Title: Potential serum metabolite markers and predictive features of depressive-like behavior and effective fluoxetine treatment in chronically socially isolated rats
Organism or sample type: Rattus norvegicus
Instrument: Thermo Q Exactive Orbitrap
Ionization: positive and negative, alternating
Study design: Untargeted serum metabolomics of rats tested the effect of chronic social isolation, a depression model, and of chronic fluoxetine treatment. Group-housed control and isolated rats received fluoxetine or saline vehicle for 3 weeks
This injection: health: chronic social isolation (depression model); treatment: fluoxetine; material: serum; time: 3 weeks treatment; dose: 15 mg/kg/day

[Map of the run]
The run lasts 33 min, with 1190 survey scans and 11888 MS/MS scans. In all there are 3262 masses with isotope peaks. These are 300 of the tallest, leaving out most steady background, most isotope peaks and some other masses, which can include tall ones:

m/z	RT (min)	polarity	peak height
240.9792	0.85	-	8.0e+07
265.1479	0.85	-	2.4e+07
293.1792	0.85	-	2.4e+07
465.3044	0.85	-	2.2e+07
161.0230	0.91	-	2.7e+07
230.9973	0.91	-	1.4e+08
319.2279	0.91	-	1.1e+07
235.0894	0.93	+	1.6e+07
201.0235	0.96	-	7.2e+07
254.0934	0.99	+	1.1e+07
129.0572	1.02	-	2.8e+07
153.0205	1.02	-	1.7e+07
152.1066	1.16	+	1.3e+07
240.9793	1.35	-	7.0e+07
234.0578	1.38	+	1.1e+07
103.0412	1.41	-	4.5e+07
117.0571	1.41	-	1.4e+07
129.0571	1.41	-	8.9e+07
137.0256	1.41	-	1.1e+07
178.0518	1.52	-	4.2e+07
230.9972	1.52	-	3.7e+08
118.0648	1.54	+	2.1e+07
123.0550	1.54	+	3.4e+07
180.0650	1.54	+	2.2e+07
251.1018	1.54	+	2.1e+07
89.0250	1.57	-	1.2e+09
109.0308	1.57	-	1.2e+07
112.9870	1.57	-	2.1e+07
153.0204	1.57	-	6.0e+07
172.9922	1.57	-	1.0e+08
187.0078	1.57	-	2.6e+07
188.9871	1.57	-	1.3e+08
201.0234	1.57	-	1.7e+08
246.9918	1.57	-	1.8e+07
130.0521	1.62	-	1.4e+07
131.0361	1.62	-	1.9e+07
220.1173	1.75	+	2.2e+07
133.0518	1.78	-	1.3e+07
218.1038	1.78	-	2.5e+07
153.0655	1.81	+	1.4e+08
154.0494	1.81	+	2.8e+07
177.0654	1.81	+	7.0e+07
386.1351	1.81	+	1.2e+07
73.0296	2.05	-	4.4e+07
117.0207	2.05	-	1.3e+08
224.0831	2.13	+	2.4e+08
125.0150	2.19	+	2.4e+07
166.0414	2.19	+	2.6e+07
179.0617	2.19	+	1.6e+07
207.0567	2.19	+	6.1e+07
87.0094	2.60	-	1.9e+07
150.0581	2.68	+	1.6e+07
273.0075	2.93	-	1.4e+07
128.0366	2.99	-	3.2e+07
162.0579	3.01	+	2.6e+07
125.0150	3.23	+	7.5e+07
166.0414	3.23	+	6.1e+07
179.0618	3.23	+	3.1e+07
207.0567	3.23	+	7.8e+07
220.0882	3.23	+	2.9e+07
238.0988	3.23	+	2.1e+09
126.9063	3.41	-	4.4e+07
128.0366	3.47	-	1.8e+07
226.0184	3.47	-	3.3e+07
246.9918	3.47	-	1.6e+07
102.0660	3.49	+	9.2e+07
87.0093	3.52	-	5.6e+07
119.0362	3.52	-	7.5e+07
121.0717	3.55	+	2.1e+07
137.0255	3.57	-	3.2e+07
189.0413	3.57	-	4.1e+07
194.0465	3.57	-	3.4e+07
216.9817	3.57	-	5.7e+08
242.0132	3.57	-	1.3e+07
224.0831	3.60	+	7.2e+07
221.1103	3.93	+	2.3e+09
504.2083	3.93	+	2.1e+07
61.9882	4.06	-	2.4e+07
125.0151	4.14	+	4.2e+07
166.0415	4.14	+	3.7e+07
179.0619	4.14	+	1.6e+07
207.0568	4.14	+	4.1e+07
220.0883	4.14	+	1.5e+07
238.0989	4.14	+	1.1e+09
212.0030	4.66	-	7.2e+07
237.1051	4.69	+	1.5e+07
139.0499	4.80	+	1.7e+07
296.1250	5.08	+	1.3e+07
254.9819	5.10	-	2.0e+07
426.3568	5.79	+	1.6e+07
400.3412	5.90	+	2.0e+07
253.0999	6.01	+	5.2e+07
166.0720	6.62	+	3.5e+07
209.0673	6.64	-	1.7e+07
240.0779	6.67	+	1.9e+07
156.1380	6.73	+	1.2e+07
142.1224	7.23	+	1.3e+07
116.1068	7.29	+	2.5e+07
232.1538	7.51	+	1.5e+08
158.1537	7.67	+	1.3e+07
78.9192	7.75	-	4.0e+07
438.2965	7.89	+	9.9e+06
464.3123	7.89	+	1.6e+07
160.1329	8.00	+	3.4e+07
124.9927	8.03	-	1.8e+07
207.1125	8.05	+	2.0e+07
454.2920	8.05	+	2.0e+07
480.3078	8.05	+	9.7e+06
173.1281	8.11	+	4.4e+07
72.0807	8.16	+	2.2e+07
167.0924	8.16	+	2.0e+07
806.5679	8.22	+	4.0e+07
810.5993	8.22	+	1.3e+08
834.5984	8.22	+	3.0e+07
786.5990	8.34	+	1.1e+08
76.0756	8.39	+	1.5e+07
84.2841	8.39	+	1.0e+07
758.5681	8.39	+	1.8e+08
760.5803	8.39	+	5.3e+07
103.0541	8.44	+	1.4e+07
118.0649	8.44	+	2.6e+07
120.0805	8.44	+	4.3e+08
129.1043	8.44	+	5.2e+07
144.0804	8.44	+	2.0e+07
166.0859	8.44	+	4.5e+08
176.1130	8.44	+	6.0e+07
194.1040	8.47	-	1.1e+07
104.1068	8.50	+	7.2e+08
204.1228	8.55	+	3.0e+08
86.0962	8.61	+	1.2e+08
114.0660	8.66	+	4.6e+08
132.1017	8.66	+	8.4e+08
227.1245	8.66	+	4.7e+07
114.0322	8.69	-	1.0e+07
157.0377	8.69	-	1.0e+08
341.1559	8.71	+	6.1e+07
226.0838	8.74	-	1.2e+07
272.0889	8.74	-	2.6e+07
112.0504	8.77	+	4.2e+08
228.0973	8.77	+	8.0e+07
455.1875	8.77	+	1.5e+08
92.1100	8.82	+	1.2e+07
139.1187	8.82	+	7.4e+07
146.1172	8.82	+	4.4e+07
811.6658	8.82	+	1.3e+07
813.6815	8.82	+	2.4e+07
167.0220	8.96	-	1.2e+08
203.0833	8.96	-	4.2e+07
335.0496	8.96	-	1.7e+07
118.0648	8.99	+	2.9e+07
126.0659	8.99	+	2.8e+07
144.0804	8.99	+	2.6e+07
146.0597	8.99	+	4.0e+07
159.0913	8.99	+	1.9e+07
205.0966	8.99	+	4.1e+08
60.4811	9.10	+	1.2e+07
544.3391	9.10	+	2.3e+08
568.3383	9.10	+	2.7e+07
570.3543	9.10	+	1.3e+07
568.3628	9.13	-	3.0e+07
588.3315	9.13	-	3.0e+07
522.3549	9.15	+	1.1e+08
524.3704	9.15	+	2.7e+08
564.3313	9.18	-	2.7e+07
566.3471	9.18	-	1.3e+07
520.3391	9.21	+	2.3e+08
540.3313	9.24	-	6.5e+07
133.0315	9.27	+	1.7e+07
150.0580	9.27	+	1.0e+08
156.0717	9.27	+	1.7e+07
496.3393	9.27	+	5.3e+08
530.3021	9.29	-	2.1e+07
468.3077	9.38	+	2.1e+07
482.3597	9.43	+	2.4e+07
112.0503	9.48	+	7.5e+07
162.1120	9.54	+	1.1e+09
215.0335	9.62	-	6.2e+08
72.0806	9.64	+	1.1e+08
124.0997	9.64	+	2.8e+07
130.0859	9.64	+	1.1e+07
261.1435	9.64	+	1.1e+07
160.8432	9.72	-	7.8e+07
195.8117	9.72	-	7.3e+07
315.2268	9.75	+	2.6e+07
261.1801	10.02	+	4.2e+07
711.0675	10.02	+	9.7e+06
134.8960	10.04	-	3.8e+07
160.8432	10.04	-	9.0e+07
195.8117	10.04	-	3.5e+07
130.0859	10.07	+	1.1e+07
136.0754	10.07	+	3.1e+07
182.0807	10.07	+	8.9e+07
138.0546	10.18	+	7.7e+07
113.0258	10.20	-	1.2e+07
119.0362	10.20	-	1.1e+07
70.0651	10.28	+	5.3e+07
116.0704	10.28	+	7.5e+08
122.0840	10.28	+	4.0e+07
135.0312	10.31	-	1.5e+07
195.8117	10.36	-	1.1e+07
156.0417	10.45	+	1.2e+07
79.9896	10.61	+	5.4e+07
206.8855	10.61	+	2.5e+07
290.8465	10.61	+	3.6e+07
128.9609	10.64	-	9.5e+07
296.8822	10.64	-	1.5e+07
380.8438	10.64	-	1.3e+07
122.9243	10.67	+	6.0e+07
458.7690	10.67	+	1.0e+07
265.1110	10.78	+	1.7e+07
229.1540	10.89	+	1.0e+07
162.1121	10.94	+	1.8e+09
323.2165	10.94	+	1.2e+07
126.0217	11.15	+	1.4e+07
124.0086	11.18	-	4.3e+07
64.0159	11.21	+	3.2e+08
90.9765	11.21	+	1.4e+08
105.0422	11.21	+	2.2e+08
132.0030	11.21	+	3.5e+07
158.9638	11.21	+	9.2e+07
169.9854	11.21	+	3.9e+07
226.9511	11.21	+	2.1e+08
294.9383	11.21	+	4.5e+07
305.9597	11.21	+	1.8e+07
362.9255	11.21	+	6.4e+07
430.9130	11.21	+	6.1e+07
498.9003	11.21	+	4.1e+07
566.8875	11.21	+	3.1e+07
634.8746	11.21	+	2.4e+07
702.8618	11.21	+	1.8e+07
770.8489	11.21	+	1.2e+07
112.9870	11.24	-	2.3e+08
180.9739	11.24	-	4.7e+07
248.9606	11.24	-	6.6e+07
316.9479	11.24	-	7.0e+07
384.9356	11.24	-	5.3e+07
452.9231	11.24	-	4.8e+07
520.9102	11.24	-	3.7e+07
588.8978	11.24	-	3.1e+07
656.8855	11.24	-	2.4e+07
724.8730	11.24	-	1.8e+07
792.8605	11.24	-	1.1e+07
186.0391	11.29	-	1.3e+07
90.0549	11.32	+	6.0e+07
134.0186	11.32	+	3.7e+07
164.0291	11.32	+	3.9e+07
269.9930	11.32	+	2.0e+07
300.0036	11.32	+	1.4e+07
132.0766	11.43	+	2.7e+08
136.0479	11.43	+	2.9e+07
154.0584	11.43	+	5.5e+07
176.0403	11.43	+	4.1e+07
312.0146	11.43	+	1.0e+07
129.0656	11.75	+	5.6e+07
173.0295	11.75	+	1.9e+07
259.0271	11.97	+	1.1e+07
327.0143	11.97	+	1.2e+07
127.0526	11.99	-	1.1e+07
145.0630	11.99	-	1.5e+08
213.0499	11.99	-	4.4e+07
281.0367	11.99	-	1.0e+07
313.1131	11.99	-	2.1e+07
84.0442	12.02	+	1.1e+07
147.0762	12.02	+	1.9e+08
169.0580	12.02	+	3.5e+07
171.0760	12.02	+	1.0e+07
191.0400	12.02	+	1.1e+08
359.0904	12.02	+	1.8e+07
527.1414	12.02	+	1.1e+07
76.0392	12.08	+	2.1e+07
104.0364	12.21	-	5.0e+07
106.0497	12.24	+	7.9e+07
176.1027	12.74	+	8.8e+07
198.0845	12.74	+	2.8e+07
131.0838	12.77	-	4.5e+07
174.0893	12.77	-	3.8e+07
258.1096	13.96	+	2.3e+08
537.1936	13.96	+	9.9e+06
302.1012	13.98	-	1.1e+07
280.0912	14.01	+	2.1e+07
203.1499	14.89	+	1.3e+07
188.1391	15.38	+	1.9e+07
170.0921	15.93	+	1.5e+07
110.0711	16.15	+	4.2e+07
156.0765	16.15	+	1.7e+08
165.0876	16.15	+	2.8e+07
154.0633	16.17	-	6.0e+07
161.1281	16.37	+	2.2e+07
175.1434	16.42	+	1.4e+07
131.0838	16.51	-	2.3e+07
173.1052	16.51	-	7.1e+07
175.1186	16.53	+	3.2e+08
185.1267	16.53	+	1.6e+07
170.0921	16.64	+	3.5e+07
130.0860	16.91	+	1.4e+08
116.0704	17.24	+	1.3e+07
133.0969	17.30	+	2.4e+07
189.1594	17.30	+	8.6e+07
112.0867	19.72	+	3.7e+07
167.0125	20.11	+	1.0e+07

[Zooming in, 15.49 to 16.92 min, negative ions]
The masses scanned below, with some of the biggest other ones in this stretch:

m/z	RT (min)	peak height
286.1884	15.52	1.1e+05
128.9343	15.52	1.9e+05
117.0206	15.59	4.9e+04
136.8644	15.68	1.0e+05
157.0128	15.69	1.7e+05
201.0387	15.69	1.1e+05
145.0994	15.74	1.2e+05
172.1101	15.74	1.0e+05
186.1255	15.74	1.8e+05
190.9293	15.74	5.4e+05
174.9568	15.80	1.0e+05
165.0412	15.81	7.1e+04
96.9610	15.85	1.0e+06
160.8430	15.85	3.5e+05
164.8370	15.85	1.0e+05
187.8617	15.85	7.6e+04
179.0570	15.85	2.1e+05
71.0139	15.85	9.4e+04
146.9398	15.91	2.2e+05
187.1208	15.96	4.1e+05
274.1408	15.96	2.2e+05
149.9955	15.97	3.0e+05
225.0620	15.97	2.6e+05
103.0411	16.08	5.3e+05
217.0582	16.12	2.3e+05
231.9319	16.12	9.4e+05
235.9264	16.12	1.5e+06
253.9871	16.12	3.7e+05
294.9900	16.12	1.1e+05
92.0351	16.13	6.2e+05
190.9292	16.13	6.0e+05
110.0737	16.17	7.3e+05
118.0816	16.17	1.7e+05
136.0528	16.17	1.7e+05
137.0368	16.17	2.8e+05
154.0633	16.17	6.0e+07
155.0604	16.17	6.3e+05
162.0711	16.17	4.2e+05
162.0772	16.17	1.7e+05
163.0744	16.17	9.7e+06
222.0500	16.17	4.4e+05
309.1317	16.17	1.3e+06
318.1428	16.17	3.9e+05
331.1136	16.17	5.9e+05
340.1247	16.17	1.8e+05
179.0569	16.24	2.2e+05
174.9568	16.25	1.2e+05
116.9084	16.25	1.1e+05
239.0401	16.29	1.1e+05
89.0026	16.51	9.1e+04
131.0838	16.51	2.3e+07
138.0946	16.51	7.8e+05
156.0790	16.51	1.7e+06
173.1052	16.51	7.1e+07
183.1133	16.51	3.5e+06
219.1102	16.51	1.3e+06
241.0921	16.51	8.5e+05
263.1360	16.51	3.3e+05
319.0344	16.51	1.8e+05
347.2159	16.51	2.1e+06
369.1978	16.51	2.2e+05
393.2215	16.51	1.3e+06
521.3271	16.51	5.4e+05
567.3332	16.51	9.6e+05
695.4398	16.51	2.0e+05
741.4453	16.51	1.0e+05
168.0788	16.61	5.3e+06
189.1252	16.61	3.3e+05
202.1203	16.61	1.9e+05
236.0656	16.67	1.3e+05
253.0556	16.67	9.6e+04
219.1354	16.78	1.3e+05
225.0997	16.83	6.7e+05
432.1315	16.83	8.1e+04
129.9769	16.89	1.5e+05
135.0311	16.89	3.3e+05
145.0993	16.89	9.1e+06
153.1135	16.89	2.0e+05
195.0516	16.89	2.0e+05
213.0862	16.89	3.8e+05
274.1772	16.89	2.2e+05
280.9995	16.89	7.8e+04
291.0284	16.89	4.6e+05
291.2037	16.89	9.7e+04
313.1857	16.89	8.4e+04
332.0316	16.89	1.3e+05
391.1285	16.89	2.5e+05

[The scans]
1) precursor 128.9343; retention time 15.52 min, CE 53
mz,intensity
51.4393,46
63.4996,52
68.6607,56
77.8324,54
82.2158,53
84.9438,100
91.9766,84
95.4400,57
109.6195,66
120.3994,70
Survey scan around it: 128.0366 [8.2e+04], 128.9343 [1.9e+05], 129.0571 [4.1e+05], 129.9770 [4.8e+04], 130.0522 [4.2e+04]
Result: Reads as inorganic or metal-containing ion. A better scan would help confirm this. (p = 0.78) The spectrum may be mixed.

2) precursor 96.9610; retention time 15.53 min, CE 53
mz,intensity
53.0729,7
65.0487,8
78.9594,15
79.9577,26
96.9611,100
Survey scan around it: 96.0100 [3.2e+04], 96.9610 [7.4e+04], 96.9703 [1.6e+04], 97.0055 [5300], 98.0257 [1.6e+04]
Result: Reads as inorganic or metal-containing ion. (p = 0.80)

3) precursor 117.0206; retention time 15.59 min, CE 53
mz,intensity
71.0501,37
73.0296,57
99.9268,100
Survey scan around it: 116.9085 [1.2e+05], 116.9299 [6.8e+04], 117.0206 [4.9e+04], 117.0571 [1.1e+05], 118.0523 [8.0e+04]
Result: Tentative composition C5HN4-. Another ion of the same compound would help confirm this. The spectrum may be mixed.

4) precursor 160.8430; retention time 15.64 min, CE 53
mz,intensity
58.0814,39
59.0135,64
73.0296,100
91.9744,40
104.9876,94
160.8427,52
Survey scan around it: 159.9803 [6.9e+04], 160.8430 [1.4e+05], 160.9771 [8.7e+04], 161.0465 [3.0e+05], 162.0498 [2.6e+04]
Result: Reads as inorganic or metal-containing ion. A better scan would help confirm this. (p = 0.78) The spectrum may be mixed.

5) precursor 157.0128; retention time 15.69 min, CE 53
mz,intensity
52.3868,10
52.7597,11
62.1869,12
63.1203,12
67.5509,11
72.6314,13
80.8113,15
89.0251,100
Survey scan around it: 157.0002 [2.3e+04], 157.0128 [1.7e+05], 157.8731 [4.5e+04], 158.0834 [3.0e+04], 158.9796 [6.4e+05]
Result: Tentative composition C5H2N4NaO-. Another ion of the same compound would help confirm this. Some main peaks are unassigned, so the spectrum may be mixed.

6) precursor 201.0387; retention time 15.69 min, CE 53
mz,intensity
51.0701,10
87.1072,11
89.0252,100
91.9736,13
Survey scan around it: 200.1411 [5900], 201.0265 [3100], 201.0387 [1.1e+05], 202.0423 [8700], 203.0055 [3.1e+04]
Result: Tentative composition C7H6N4NaO2-. Another ion of the same compound would help confirm this. (p = 0.89)

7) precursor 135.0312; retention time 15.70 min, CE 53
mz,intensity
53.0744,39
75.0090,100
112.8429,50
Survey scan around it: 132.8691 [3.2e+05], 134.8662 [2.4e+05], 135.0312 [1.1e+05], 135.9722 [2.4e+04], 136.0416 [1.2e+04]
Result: Tentative composition C5H3N4O-. The spectrum may be mixed.

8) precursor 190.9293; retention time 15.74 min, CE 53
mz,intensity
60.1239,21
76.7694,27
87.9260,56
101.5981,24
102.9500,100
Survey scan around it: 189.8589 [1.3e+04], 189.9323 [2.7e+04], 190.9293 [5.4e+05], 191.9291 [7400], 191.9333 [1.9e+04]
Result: Reads as inorganic or metal-containing ion. A better scan would help confirm this. (p = 0.78)

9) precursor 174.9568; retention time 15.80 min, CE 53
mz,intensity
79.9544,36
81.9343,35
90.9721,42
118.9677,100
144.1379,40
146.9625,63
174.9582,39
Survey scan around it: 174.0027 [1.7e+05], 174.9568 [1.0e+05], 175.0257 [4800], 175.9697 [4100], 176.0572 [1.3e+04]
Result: Reads as inorganic or metal-containing ion. A better scan would help confirm this. (p = 0.78)

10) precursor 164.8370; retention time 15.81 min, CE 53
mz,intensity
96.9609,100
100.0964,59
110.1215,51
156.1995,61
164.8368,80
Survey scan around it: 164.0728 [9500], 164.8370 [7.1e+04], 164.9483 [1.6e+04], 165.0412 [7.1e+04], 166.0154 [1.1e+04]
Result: Reads as inorganic or metal-containing ion. A better scan would help confirm this. (p = 0.78) The spectrum may be mixed.

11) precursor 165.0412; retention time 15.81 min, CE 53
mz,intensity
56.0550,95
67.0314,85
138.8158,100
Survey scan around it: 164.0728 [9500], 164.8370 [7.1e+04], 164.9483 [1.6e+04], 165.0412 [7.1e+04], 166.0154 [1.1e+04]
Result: Tentative composition C6H5N4O2-. The spectrum may be mixed.

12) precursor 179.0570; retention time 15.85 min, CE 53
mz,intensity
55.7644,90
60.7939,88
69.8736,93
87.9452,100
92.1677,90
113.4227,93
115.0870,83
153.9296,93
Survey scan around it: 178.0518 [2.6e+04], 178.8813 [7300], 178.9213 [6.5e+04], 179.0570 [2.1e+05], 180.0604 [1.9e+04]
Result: Tentative composition C7H7N4O2-. A better scan would help confirm this. Some main peaks are unassigned, so the spectrum may be mixed.

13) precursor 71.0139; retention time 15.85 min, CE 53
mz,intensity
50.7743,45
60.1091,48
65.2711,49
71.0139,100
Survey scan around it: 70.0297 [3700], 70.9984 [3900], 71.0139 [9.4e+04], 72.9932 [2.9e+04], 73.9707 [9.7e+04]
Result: Tentative composition C3H3O2-. Possibly formed in the source. Some main peaks are unassigned, so the spectrum may be mixed.

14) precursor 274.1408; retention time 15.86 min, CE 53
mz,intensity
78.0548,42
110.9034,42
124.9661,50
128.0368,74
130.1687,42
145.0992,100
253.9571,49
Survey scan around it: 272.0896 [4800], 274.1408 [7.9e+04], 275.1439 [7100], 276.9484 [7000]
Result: Precursor loses C5H7NO3 to 145.0992. Tentative composition C11H20N3O5-. A better scan would help confirm this.

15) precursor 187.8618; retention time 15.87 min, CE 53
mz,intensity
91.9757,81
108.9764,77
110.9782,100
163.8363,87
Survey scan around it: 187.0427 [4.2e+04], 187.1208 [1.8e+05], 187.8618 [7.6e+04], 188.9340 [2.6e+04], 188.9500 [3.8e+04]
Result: Reads as inorganic or metal-containing ion. (p = 0.65)

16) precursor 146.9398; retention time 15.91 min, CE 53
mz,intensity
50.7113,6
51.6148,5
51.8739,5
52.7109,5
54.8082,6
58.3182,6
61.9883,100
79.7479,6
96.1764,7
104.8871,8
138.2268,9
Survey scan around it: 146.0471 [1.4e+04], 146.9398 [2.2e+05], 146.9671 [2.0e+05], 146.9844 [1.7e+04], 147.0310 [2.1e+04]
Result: Reads as inorganic or metal-containing ion. A better scan would help confirm this. (p = 0.78) The spectrum may be mixed.

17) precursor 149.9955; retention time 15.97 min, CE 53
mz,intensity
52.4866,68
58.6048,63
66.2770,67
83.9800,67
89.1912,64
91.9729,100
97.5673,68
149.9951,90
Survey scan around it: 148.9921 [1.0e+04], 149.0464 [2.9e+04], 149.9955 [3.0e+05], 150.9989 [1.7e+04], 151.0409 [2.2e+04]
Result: Reads as inorganic or metal-containing ion. (p = 0.80)

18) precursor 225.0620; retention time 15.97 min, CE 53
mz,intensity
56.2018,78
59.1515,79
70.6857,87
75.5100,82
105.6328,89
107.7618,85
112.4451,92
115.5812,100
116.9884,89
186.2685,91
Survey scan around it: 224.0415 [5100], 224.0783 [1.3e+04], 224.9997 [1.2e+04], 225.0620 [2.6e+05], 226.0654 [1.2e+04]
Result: Tentative composition C8H9N4O4-. Another ion of the same compound would help confirm this. Some main peaks are unassigned, so the spectrum may be mixed.

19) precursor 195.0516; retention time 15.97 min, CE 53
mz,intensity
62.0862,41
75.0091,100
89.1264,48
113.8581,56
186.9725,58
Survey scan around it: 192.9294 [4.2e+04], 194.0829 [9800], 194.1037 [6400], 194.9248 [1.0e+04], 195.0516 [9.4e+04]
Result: Tentative composition C7H7N4O3-. A better scan would help confirm this. Some main peaks are unassigned, so the spectrum may be mixed.

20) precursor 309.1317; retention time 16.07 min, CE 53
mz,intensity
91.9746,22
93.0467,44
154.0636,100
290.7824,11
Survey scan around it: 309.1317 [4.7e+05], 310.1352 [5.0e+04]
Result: Tentative composition C12H17N6O4-. (p = 0.88) Class: Carboxylic acids and derivatives. Another ion of the same compound would help confirm this.

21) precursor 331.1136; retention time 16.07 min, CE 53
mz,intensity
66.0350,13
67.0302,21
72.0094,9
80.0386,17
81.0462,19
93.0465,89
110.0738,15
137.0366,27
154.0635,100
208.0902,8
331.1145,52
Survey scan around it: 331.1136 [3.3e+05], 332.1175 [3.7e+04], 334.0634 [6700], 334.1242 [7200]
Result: Tentative composition C12H16N6NaO4-. Another ion of the same compound would help confirm this. (p = 0.85)

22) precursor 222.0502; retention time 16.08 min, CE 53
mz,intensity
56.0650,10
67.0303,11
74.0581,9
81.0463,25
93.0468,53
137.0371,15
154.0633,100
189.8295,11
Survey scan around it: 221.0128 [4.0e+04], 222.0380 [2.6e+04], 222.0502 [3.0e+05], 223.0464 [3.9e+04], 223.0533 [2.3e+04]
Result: Unassigned.

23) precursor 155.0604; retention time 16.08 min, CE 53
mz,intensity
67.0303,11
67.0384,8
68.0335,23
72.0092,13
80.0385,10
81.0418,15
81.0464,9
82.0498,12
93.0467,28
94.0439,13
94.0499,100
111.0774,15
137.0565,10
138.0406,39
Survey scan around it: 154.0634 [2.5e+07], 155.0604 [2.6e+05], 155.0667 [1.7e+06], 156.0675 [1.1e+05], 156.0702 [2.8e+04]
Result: Unknown. The spectrum may be mixed.

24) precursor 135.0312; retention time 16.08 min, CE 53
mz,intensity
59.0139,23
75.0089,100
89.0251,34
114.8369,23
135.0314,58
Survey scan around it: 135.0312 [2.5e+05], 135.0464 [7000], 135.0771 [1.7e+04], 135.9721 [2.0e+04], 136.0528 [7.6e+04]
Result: Tentative composition C5H3N4O-. Another ion of the same compound would help confirm this. Some main peaks are unassigned, so the spectrum may be mixed.

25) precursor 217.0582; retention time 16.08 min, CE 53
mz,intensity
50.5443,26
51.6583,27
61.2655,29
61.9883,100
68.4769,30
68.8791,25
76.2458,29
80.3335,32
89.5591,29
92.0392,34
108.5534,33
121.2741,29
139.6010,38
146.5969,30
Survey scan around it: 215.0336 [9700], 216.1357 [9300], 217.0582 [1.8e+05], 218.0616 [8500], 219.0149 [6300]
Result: Tentative composition C7H13N4S2-. Some main peaks are unassigned, so the spectrum may be mixed.

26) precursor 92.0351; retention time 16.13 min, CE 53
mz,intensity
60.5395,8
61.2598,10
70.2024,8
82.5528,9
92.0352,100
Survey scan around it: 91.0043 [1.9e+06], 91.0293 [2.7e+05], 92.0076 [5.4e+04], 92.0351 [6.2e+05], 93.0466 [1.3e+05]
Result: Tentative composition C2H6NO3-. A better scan would help confirm this.

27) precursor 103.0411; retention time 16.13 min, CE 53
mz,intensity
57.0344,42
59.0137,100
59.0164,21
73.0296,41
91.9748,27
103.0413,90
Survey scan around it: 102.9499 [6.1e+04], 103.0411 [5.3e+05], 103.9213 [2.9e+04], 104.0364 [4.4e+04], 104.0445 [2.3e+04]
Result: No annotation.

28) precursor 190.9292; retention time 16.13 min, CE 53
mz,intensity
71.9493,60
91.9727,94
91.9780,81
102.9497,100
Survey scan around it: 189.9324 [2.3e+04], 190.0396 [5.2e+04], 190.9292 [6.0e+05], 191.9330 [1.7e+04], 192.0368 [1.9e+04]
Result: Reads as inorganic or metal-containing ion. (p = 0.65)

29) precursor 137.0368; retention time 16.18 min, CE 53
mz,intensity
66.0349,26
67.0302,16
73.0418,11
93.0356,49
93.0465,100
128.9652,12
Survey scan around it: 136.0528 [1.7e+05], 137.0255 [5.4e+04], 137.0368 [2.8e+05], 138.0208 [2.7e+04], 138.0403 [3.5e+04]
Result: Elutes with scan 21, whose fragments include this mass, so it may be a piece broken off in the ion source. From this scan alone: Precursor loses CO2 to 93.0465. Peaks explained: 93.0465 C5H5N2-, 67.0302 C3H3N2-, 66.0349 C4H4N-. Tentative composition C6H5N2O2-. (p = 0.81)

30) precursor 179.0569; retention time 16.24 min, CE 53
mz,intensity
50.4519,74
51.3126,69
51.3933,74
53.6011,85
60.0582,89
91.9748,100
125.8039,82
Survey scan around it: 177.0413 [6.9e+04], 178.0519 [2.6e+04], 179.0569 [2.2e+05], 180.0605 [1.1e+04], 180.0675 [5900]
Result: Tentative composition C7H7N4O2-. A better scan would help confirm this. Some main peaks are unassigned, so the spectrum may be mixed.

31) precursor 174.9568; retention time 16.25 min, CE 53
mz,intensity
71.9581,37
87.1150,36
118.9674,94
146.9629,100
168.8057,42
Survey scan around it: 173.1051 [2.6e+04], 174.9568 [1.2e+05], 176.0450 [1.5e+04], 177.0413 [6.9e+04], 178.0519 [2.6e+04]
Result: Reads as inorganic or metal-containing ion. (p = 0.65)

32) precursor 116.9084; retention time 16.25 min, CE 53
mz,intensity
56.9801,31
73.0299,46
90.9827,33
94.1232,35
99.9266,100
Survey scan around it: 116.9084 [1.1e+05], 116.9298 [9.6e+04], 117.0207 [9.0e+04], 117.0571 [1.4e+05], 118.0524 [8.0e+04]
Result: Reads as inorganic or metal-containing ion. (p = 0.65) The spectrum may be mixed.

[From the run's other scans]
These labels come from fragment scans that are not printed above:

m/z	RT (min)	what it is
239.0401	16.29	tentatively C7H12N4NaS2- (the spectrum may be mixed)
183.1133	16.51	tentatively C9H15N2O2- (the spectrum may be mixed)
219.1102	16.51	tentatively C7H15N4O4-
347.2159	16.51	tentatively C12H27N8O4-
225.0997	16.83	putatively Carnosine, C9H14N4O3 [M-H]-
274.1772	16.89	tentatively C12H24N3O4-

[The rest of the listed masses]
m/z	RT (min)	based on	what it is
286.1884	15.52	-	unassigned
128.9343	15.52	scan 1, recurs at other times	probably an inorganic or metal-containing ion (perhaps background, or a peak's tail)
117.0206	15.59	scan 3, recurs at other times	tentatively C5HN4- (the spectrum may be mixed) (perhaps background, or a peak's tail)
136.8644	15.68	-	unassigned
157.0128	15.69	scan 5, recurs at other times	tentatively C5H2N4NaO- (the spectrum may be mixed) (perhaps background, or a peak's tail)
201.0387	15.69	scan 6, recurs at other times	tentatively C7H6N4NaO2- (perhaps background, or a peak's tail)
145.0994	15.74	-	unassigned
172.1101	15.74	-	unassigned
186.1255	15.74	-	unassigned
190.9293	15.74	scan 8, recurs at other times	probably an inorganic or metal-containing ion (perhaps background, or a peak's tail)
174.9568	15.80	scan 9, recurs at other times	probably an inorganic or metal-containing ion (perhaps background, or a peak's tail)
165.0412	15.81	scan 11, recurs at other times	tentatively C6H5N4O2- (the spectrum may be mixed) (perhaps background, or a peak's tail)
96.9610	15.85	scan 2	probably an inorganic or metal-containing ion
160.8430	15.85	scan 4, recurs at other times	probably an inorganic or metal-containing ion (perhaps background, or a peak's tail)
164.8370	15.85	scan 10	probably an inorganic or metal-containing ion
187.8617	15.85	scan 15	probably an inorganic or metal-containing ion
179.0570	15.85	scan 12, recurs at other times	tentatively C7H7N4O2- (the spectrum may be mixed) (perhaps background, or a peak's tail)
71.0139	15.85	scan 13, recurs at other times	tentatively C3H3O2- (the spectrum may be mixed) (perhaps background, or a peak's tail)
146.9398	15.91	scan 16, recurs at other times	probably an inorganic or metal-containing ion (perhaps background, or a peak's tail)
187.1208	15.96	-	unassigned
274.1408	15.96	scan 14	tentatively C11H20N3O5-
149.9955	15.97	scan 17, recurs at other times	probably an inorganic or metal-containing ion (perhaps background, or a peak's tail)
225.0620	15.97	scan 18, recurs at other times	tentatively C8H9N4O4- (the spectrum may be mixed) (perhaps background, or a peak's tail)
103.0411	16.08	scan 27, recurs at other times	unassigned (perhaps background, or a peak's tail)
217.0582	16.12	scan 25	tentatively C7H13N4S2- (the spectrum may be mixed)
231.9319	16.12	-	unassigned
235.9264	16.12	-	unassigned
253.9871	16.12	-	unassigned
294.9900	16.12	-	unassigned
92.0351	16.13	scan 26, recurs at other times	tentatively C2H6NO3- (perhaps background, or a peak's tail)
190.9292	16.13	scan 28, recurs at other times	probably an inorganic or metal-containing ion (perhaps background, or a peak's tail)
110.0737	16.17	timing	probably an in-source fragment of the molecule that gives 331.1136 (tentatively C12H16N6NaO4-)
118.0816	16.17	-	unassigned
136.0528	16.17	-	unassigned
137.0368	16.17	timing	probably an in-source fragment of the molecule that gives 331.1136 (tentatively C12H16N6NaO4-)
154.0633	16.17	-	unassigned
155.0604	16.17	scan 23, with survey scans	probably an isotope peak of 154.0633
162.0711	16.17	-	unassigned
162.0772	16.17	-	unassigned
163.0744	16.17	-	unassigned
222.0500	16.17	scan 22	unassigned
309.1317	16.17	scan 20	tentatively C12H17N6O4-
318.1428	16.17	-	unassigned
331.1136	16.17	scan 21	tentatively C12H16N6NaO4-
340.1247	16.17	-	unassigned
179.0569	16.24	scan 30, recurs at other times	tentatively C7H7N4O2- (the spectrum may be mixed) (perhaps background, or a peak's tail)
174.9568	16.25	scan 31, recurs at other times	probably an inorganic or metal-containing ion (perhaps background, or a peak's tail)
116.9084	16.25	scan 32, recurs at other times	probably an inorganic or metal-containing ion (perhaps background, or a peak's tail)
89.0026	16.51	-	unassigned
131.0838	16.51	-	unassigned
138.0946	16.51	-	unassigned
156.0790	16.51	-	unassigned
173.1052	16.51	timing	probably [M-H]- of the molecule that gives 219.1102 (tentatively C6H14N4O2)
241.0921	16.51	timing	probably [M-H+HCOONa]- of the molecule that gives 219.1102 (tentatively C6H14N4O2)
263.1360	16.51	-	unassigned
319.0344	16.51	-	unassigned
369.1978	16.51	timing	probably [M+Na-2H]- of the molecule that gives 347.2159 (tentatively C12H28N8O4)
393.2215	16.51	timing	probably [M+HCOO]- of the molecule that gives 347.2159 (tentatively C12H28N8O4)
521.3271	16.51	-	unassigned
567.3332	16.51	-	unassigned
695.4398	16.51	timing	probably [2M-H]- of the molecule that gives 347.2159 (tentatively C12H28N8O4)
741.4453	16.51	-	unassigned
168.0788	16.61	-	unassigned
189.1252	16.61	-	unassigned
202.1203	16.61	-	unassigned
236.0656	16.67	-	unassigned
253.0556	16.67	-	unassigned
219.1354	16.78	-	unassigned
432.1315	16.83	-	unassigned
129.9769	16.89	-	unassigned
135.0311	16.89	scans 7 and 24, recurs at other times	tentatively C5H3N4O- (the spectrum may be mixed) (perhaps background, or a peak's tail)
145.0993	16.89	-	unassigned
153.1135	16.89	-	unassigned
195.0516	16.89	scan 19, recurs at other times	tentatively C7H7N4O3- (the spectrum may be mixed) (perhaps background, or a peak's tail)
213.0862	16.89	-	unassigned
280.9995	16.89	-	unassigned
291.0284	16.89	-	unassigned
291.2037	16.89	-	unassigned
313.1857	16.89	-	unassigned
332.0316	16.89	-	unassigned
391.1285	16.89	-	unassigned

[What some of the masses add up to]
- At 16.51 min, 4 masses probably come from one molecule, C12H28N8O4: 347.2159 [M-H]-, 393.2215 [M+HCOO]-, 369.1978 [M+Na-2H]- and 695.4398 [2M-H]-.
- At 16.51 min, 3 masses probably come from one molecule, C6H14N4O2: 219.1102 [M+HCOO]-, 173.1052 [M-H]- and 241.0921 [M-H+HCOONa]-.